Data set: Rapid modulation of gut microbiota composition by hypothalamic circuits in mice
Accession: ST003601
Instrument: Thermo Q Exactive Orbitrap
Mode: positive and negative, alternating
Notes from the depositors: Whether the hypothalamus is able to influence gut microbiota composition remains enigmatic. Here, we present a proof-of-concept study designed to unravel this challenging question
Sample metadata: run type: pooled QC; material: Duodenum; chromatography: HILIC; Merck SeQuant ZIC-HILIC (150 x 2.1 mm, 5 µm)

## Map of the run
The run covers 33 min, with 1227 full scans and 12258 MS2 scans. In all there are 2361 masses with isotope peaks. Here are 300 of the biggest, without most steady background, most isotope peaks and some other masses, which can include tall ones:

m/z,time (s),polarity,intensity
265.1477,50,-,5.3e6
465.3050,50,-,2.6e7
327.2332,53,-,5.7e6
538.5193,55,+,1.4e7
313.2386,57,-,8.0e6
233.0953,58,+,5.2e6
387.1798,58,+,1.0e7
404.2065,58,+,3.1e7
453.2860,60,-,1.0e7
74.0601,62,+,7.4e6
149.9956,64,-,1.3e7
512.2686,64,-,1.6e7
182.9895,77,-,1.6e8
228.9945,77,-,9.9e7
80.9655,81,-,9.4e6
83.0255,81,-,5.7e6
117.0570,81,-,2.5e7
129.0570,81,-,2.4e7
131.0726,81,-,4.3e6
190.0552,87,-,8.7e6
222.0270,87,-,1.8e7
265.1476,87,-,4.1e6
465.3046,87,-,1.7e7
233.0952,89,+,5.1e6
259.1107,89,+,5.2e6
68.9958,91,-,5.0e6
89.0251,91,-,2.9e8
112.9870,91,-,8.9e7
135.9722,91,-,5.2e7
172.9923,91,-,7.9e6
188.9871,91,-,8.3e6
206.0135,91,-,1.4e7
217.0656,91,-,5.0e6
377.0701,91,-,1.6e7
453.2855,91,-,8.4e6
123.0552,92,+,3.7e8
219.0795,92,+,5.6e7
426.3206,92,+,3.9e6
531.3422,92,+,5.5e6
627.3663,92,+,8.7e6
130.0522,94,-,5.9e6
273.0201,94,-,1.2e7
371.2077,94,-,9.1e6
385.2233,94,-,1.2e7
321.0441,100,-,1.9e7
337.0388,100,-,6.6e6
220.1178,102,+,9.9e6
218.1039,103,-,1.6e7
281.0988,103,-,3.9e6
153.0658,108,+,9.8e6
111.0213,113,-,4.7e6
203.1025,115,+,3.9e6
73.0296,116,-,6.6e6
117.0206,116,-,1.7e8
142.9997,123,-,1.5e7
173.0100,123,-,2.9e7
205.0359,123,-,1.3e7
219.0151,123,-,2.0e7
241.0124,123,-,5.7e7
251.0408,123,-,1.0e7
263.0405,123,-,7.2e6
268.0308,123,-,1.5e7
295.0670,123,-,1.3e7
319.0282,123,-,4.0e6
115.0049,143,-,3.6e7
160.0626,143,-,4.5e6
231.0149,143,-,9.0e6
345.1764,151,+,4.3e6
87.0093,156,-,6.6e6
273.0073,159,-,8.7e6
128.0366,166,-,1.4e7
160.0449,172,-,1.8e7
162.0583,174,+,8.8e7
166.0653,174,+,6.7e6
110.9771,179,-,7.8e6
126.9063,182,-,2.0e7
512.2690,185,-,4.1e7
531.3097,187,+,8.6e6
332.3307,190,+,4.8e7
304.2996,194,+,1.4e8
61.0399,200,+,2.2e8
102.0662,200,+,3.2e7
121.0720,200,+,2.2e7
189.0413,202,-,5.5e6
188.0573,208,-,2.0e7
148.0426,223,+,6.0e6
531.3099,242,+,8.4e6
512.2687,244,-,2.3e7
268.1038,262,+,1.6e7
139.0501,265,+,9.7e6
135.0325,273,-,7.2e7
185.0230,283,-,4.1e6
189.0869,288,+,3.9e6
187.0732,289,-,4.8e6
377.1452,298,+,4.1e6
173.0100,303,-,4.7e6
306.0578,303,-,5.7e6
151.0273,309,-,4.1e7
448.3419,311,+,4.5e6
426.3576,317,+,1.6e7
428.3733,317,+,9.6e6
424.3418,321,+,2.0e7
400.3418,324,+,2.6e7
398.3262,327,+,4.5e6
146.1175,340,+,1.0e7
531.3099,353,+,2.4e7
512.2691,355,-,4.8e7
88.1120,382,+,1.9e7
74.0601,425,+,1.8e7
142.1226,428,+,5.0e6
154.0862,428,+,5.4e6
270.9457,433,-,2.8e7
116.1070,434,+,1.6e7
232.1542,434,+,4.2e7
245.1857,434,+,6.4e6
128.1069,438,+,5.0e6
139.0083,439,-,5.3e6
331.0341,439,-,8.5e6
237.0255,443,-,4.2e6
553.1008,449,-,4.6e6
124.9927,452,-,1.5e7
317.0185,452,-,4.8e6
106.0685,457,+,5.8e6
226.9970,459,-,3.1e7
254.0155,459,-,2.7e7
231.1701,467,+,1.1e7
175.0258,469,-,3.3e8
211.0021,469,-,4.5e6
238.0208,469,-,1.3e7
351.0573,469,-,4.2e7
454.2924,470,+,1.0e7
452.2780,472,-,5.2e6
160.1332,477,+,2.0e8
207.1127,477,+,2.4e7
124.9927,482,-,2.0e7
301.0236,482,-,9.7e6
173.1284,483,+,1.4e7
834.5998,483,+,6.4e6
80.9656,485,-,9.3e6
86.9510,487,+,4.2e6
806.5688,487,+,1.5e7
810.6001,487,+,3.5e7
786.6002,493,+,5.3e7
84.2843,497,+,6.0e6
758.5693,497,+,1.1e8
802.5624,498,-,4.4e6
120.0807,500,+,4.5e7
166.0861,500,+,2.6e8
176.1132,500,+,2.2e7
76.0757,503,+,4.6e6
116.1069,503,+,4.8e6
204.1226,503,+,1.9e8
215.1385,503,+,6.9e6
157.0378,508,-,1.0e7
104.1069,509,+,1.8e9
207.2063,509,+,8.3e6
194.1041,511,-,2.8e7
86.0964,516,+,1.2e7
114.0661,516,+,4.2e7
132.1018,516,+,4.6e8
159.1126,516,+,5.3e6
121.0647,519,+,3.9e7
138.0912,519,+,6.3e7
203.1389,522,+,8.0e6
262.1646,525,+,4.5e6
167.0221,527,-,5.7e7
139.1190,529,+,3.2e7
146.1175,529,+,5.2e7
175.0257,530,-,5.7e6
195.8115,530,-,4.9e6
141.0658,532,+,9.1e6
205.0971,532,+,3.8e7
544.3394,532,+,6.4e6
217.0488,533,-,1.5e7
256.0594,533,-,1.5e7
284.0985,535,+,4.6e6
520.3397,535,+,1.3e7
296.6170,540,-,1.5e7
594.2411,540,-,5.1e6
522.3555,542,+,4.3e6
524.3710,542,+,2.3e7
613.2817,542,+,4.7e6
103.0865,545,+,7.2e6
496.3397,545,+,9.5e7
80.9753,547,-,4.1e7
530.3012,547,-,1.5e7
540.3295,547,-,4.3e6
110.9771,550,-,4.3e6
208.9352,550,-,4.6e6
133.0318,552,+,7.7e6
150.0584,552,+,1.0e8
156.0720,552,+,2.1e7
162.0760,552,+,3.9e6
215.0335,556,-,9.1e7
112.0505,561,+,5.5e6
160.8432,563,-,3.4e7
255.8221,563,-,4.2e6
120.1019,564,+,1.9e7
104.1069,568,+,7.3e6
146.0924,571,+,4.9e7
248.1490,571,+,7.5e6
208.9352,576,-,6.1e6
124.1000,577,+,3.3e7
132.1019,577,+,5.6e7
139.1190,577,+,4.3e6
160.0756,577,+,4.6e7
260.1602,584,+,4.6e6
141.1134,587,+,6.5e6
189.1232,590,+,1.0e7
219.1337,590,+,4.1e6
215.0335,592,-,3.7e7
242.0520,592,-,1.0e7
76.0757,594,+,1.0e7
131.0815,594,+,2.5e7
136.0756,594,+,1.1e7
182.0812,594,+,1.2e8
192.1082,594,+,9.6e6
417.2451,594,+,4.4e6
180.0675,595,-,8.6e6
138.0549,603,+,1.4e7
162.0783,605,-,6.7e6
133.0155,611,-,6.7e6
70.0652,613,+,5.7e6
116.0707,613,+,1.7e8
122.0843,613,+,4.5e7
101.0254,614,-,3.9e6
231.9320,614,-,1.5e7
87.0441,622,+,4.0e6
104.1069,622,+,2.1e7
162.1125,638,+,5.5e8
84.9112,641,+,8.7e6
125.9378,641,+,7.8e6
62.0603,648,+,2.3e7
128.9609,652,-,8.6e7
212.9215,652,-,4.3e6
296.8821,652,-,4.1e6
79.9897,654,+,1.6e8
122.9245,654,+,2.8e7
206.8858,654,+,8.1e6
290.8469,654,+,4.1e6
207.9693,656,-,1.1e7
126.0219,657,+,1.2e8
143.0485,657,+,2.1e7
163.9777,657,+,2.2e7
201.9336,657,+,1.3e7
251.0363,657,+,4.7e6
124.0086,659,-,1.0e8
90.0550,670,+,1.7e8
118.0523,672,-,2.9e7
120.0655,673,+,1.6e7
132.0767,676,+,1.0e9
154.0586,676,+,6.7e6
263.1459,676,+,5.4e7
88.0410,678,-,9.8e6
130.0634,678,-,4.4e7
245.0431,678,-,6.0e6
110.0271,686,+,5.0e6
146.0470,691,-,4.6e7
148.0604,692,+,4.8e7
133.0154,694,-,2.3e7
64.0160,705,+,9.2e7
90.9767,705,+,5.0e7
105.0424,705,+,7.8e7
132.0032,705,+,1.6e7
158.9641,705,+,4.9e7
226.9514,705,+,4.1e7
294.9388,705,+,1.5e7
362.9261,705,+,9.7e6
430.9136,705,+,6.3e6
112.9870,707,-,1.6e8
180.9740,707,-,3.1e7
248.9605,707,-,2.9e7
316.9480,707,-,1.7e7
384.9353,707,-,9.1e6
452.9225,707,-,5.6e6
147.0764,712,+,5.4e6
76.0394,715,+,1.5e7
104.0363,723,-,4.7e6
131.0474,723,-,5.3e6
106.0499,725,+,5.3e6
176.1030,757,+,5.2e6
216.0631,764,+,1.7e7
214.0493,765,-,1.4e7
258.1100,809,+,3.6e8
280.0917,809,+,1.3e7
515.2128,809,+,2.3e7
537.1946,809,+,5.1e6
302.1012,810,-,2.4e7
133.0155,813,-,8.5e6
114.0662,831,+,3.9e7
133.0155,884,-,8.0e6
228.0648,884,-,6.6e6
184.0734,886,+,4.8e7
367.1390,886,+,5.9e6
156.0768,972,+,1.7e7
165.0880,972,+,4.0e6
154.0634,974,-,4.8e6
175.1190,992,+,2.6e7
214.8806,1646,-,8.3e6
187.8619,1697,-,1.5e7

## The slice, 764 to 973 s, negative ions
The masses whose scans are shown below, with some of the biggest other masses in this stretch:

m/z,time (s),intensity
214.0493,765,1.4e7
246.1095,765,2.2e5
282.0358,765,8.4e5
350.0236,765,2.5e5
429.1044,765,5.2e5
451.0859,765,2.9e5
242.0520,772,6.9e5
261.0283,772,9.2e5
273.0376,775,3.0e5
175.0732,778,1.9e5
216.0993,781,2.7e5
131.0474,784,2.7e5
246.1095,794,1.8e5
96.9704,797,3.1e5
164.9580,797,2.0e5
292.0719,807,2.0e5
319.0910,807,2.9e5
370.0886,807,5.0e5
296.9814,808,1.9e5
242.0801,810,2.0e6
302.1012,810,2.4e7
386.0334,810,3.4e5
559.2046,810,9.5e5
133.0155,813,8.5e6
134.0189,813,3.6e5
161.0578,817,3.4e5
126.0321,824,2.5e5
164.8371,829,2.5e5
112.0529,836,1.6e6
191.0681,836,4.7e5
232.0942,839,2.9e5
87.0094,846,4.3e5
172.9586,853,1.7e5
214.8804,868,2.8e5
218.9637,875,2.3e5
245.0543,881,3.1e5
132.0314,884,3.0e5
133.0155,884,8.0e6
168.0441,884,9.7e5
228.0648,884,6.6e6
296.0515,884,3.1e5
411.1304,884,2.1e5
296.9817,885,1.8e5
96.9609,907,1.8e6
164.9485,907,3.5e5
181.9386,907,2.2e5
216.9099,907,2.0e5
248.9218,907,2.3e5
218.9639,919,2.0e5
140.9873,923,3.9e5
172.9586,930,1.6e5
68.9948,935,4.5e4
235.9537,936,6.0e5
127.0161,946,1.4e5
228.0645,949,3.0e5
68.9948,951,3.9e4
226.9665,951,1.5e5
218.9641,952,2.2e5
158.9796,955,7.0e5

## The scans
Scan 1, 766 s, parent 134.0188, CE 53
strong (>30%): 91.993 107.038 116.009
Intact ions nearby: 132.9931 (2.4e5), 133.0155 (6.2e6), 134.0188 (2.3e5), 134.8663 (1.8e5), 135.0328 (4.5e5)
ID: Ion formula probably C5HN4O-. The selected precursor is its M+1 isotope peak.

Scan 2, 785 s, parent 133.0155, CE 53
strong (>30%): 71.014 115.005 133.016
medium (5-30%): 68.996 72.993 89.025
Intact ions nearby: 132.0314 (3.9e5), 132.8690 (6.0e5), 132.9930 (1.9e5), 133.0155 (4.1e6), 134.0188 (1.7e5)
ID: Ion formula probably C5HN4O-. This scan alone may not settle the call.

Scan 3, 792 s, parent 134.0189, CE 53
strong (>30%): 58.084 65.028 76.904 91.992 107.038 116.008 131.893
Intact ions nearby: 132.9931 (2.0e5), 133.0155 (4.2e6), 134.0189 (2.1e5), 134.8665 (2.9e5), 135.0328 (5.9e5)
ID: Ion formula probably C5HN4O-. The selected precursor is its M+1 isotope peak.

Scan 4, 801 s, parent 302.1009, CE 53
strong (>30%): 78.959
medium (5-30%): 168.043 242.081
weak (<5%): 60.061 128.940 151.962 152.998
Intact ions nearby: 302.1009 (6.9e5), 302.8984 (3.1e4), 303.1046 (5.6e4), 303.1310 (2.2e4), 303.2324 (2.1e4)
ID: [M+HCOO]- of C8H20NO6P; best candidate, uncertain: Glycero-3-phosphocholine, C[N+](C)(C)CCOP(=O)([O-])OCC(O)CO. Estimated probability 0.65.
Possible structures (probability):
- Glycero-3-phosphocholine, C[N+](C)(C)CCOP(=O)([O-])OCC(O)CO as [M+HCOO]-: 0.65
- CN(C)CCOP(=O)(O)OCC(O)CO as [M+CH3COO]-: 0.04
- beta-glycerylphosphocholine, C[N+](C)(C)CCOP(=O)([O-])OC(CO)CO as [M+HCOO]-: 0.03
- not listed: 0.28
Peaks:
- 78.959 = O3P-
- 168.043 = C4H11NO4P-
- 242.081 = C7H17NO6P-

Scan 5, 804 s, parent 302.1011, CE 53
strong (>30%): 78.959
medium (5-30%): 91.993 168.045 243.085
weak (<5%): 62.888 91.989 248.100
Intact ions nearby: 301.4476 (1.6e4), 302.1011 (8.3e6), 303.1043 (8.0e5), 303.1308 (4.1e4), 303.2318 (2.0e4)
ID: C9H21NO8P-; most likely C7H18NO6P as [M+CH3COO]-. No structure assigned. Estimated probability 0.90. Likely class: Organic phosphoric acids and derivatives. This ion alone may not settle the call.
Peaks:
- 78.959 = O3P-

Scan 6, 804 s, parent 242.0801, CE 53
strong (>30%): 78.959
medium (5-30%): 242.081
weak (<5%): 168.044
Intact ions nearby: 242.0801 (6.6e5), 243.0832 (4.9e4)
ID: Elutes with scan 4, whose fragments include this mass, so it may be a piece broken off in the ion source. From this scan alone: C7H17NO6P-; most likely C7H18NO6P as [M-H]-. No structure assigned. Estimated probability 1.00. Likely class: Organic phosphoric acids and derivatives.
Peaks:
- 78.959 = O3P-
- 168.044 = C4H11NO4P-
- 242.081 = C7H17NO6P- (precursor)

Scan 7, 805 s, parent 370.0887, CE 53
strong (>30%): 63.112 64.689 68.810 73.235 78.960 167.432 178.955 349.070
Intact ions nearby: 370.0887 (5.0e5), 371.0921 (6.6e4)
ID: Appears at about the same time as scan 4, and the two masses fit one molecule, C8H20NO6P, as [M+HCOO]- there and [M+HCOO+HCOONa]- here. The ion is then C10H22NNaO10P-.

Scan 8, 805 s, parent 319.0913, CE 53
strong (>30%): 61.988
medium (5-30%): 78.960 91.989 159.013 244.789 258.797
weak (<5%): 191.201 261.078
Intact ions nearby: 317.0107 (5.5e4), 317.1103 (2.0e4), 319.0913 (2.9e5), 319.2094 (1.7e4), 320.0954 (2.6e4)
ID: Elutes with scan 4, and together they fit one molecule, C8H20NO6P, as [M+HCOO]- there and [M+NO3]- here. Going by this scan only: Formula candidates: C8H20N2O9P-, score 0.53.

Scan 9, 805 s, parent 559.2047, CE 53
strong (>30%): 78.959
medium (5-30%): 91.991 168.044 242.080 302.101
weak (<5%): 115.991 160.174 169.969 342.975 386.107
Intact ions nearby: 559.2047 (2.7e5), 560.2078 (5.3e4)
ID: No annotation.

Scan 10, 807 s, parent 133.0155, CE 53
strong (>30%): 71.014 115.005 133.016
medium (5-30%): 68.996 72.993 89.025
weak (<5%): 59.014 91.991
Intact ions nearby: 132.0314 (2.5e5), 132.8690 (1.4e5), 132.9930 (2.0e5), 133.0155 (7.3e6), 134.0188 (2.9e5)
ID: Ion formula probably C5HN4O-. This scan alone may not settle the call.

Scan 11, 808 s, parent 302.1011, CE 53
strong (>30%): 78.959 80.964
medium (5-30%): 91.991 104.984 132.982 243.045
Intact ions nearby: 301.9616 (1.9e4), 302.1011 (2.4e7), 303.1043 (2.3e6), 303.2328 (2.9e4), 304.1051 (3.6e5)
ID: C9H21NO8P-; most likely C7H18NO6P as [M+CH3COO]-. No structure assigned. Estimated probability 0.91. Likely class: Organic phosphoric acids and derivatives. This ion alone may not settle the call.
Peaks:
- 78.959 = O3P-
- 104.984 = C2HO5-

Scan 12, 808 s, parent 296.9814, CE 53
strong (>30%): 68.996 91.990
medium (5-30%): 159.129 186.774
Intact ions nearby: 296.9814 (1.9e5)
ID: Ion formula probably C5H4F6NaO6-. This ion alone may not settle the call. Estimated probability 0.82.

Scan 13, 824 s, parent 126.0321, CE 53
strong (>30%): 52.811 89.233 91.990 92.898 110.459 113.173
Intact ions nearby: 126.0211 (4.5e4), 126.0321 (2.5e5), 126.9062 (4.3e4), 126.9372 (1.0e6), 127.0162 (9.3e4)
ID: Ion formula probably C2H9NO3P-. May be an in-source fragment. Much of the strong signal is not assigned to this ion.

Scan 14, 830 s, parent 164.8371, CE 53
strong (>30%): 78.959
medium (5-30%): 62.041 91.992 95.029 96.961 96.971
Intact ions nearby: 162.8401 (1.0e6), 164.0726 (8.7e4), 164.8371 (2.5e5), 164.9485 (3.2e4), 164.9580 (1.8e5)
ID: Reads as inorganic or metal-containing ion. Estimated probability 0.80. The spectrum may be mixed.

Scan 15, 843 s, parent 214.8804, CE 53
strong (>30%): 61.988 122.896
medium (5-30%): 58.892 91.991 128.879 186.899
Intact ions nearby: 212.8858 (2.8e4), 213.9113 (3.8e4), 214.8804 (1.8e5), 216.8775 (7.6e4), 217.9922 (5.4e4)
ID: Reads as inorganic or metal-containing ion. Estimated probability 0.80.

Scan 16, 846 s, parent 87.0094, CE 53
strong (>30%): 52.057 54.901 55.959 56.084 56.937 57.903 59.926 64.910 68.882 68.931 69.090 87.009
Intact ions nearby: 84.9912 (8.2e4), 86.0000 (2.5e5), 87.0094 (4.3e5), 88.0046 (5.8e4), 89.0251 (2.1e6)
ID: Reads as inorganic or metal-containing ion. Estimated probability 0.65.

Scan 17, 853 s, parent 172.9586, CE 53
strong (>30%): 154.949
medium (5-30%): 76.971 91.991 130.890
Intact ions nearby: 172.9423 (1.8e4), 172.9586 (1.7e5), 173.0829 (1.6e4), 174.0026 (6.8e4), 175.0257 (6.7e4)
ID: C2H5O5S2-; most likely C2H6O5S2 as [M-H]-. No structure assigned. This ion alone may not settle the call. Estimated probability 0.71.
Peaks:
- 76.971 = CHO2S-
- 154.949 = C2H3O4S2-

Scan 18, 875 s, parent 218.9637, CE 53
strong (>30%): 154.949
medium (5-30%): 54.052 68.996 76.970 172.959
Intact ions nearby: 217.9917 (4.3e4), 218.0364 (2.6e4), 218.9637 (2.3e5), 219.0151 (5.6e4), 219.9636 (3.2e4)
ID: Ion formula probably C3H7O7S2-. Estimated probability 0.79.
Peaks:
- 76.970 = CHO2S-
- 154.949 = C2H3O4S2-
- 172.959 = C2H5O5S2-

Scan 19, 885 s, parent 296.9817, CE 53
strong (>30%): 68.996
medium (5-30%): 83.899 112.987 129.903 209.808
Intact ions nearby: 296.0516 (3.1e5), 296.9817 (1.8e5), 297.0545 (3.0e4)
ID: Ion formula probably C5H4F6NaO6-. This ion alone may not settle the call. Estimated probability 0.82.

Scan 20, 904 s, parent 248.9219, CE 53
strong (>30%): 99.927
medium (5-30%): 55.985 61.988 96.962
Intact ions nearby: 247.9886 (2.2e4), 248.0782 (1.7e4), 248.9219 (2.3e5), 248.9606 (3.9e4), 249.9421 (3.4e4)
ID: Reads as inorganic or metal-containing ion. Estimated probability 0.65.

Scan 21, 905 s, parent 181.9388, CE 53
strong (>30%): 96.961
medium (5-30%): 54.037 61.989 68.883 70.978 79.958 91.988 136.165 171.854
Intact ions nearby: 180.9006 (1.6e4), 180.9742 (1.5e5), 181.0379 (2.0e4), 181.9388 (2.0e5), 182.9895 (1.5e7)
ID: Reads as inorganic or metal-containing ion. Estimated probability 0.80.

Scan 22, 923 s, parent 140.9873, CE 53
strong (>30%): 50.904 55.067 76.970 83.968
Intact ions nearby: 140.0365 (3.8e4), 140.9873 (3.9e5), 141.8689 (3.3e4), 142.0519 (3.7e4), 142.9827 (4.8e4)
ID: Reads as inorganic or metal-containing ion. Estimated probability 0.65.

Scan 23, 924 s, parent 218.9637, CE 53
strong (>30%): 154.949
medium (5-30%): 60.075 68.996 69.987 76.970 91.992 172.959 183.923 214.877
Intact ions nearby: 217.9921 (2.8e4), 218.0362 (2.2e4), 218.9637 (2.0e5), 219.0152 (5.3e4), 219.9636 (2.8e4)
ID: Precursor loses CH2O2 to 172.959, CH2O2 + H2O to 154.949.

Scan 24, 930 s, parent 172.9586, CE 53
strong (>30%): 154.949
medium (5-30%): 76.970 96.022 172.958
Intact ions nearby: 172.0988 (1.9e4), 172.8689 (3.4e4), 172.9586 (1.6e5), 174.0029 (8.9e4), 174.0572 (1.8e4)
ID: Ion formula probably C2H5O5S2-. This ion alone may not settle the call. Estimated probability 0.67.
Peaks:
- 76.970 = CHO2S-
- 154.949 = C2H3O4S2-
- 172.958 = C2H5O5S2- (precursor)

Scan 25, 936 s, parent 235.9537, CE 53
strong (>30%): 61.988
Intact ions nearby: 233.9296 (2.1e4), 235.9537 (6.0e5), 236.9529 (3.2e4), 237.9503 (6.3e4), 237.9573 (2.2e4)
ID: Formula candidates: C5H3ClN3O4S-, score 0.08.

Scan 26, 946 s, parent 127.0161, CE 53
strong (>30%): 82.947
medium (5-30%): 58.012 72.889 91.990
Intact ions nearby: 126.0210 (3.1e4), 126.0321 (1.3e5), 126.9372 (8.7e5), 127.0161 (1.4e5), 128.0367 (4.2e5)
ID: Reads as inorganic or metal-containing ion. Estimated probability 0.65. The spectrum may be mixed.

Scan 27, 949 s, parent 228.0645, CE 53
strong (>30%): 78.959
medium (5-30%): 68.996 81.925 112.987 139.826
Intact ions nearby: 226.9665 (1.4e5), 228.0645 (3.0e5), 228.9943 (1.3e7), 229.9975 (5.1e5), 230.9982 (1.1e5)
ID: Formula candidates: C6H15NO6P-, score 0.13.

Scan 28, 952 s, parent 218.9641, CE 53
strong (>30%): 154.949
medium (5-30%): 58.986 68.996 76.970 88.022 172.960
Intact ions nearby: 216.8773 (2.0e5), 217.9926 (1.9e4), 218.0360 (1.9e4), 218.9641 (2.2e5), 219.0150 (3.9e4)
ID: Reads as inorganic or metal-containing ion. This scan alone may not settle the call. Estimated probability 0.78.

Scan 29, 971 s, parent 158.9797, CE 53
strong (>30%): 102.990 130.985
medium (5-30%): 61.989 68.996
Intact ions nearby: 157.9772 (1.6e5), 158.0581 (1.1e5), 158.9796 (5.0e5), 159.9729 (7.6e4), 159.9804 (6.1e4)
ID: Reads as magnesium adduct ion (MgC3H3O6-). Estimated probability 0.68.

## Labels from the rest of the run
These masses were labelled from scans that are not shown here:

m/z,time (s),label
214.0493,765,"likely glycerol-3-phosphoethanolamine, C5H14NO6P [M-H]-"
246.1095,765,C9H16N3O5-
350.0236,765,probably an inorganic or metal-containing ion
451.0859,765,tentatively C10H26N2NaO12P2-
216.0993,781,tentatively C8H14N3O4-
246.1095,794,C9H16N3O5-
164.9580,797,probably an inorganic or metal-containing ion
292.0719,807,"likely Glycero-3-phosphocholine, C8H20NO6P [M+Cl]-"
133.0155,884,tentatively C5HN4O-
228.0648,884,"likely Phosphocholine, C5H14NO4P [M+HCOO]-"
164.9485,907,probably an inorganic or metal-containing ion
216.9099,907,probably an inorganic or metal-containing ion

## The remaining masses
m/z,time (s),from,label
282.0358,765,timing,probably [M-H+HCOONa]- of the molecule that gives 214.0493 (likely glycerol-3-phosphoethanolamine)
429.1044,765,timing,probably [2M-H]- of the molecule that gives 214.0493 (likely glycerol-3-phosphoethanolamine)
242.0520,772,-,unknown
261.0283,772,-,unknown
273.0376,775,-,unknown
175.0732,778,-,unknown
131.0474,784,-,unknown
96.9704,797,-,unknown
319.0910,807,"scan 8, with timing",probably [M+NO3]- of the molecule that gives 292.0719 (likely Glycero-3-phosphocholine)
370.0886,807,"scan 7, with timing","tentatively C10H22NNaO10P- (the spectrum may be mixed), though it may just be [M+CF3COO]- of the molecule that gives 292.0719 (likely Glycero-3-phosphocholine)"
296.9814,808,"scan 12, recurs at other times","tentatively C5H4F6NaO6- (perhaps background, or a peak's tail)"
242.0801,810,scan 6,probably C7H18NO6P [M-H]-
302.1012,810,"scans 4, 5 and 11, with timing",probably [M+HCOO]- of the molecule that gives 292.0719 (likely Glycero-3-phosphocholine)
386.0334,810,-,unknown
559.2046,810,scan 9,unknown
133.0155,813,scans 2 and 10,tentatively C5HN4O-
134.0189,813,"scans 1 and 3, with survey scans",probably an isotope peak of 133.0155
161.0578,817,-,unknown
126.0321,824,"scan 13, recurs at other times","tentatively C2H9NO3P- (the spectrum may be mixed) (perhaps background, or a peak's tail)"
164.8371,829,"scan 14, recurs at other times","probably an inorganic or metal-containing ion (perhaps background, or a peak's tail)"
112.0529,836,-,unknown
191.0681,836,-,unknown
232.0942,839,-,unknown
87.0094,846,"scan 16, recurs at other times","probably an inorganic or metal-containing ion (perhaps background, or a peak's tail)"
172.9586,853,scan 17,probably C2H6O5S2 [M-H]-
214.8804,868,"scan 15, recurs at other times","probably an inorganic or metal-containing ion (perhaps background, or a peak's tail)"
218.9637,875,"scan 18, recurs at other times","tentatively C3H7O7S2- (perhaps background, or a peak's tail)"
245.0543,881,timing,probably [M+NO3]- of the molecule that gives 228.0648 (likely Phosphocholine)
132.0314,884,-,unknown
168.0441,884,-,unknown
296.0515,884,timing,probably [M+HCOO+HCOONa]- of the molecule that gives 228.0648 (likely Phosphocholine)
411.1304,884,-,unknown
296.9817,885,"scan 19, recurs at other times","tentatively C5H4F6NaO6- (perhaps background, or a peak's tail)"
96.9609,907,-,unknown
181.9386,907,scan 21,probably an inorganic or metal-containing ion
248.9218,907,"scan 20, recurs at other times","probably an inorganic or metal-containing ion (perhaps background, or a peak's tail)"
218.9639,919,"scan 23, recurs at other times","unknown (perhaps background, or a peak's tail)"
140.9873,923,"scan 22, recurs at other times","probably an inorganic or metal-containing ion (perhaps background, or a peak's tail)"
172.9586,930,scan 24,tentatively C2H5O5S2-
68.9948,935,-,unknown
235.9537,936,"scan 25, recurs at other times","unknown (perhaps background, or a peak's tail)"
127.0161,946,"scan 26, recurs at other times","probably an inorganic or metal-containing ion (perhaps background, or a peak's tail)"
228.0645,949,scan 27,unknown
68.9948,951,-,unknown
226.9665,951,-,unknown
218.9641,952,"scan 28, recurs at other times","probably an inorganic or metal-containing ion (perhaps background, or a peak's tail)"
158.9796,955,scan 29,probably a magnesium adduct ion

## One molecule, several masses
- At 765 s, 3 masses probably come from one molecule, likely glycerol-3-phosphoethanolamine (C5H14NO6P): 214.0493 [M-H]-, 282.0358 [M-H+HCOONa]- and 429.1044 [2M-H]-.
- At 807 s, 3 masses probably come from one molecule, likely Glycero-3-phosphocholine (C8H20NO6P): 292.0719 [M+Cl]-, 302.1012 [M+HCOO]- and 319.0910 [M+NO3]-.
- At 884 s, 3 masses probably come from one molecule, likely Phosphocholine (C5H14NO4P): 228.0648 [M+HCOO]-, 245.0543 [M+NO3]- and 296.0515 [M+HCOO+HCOONa]-.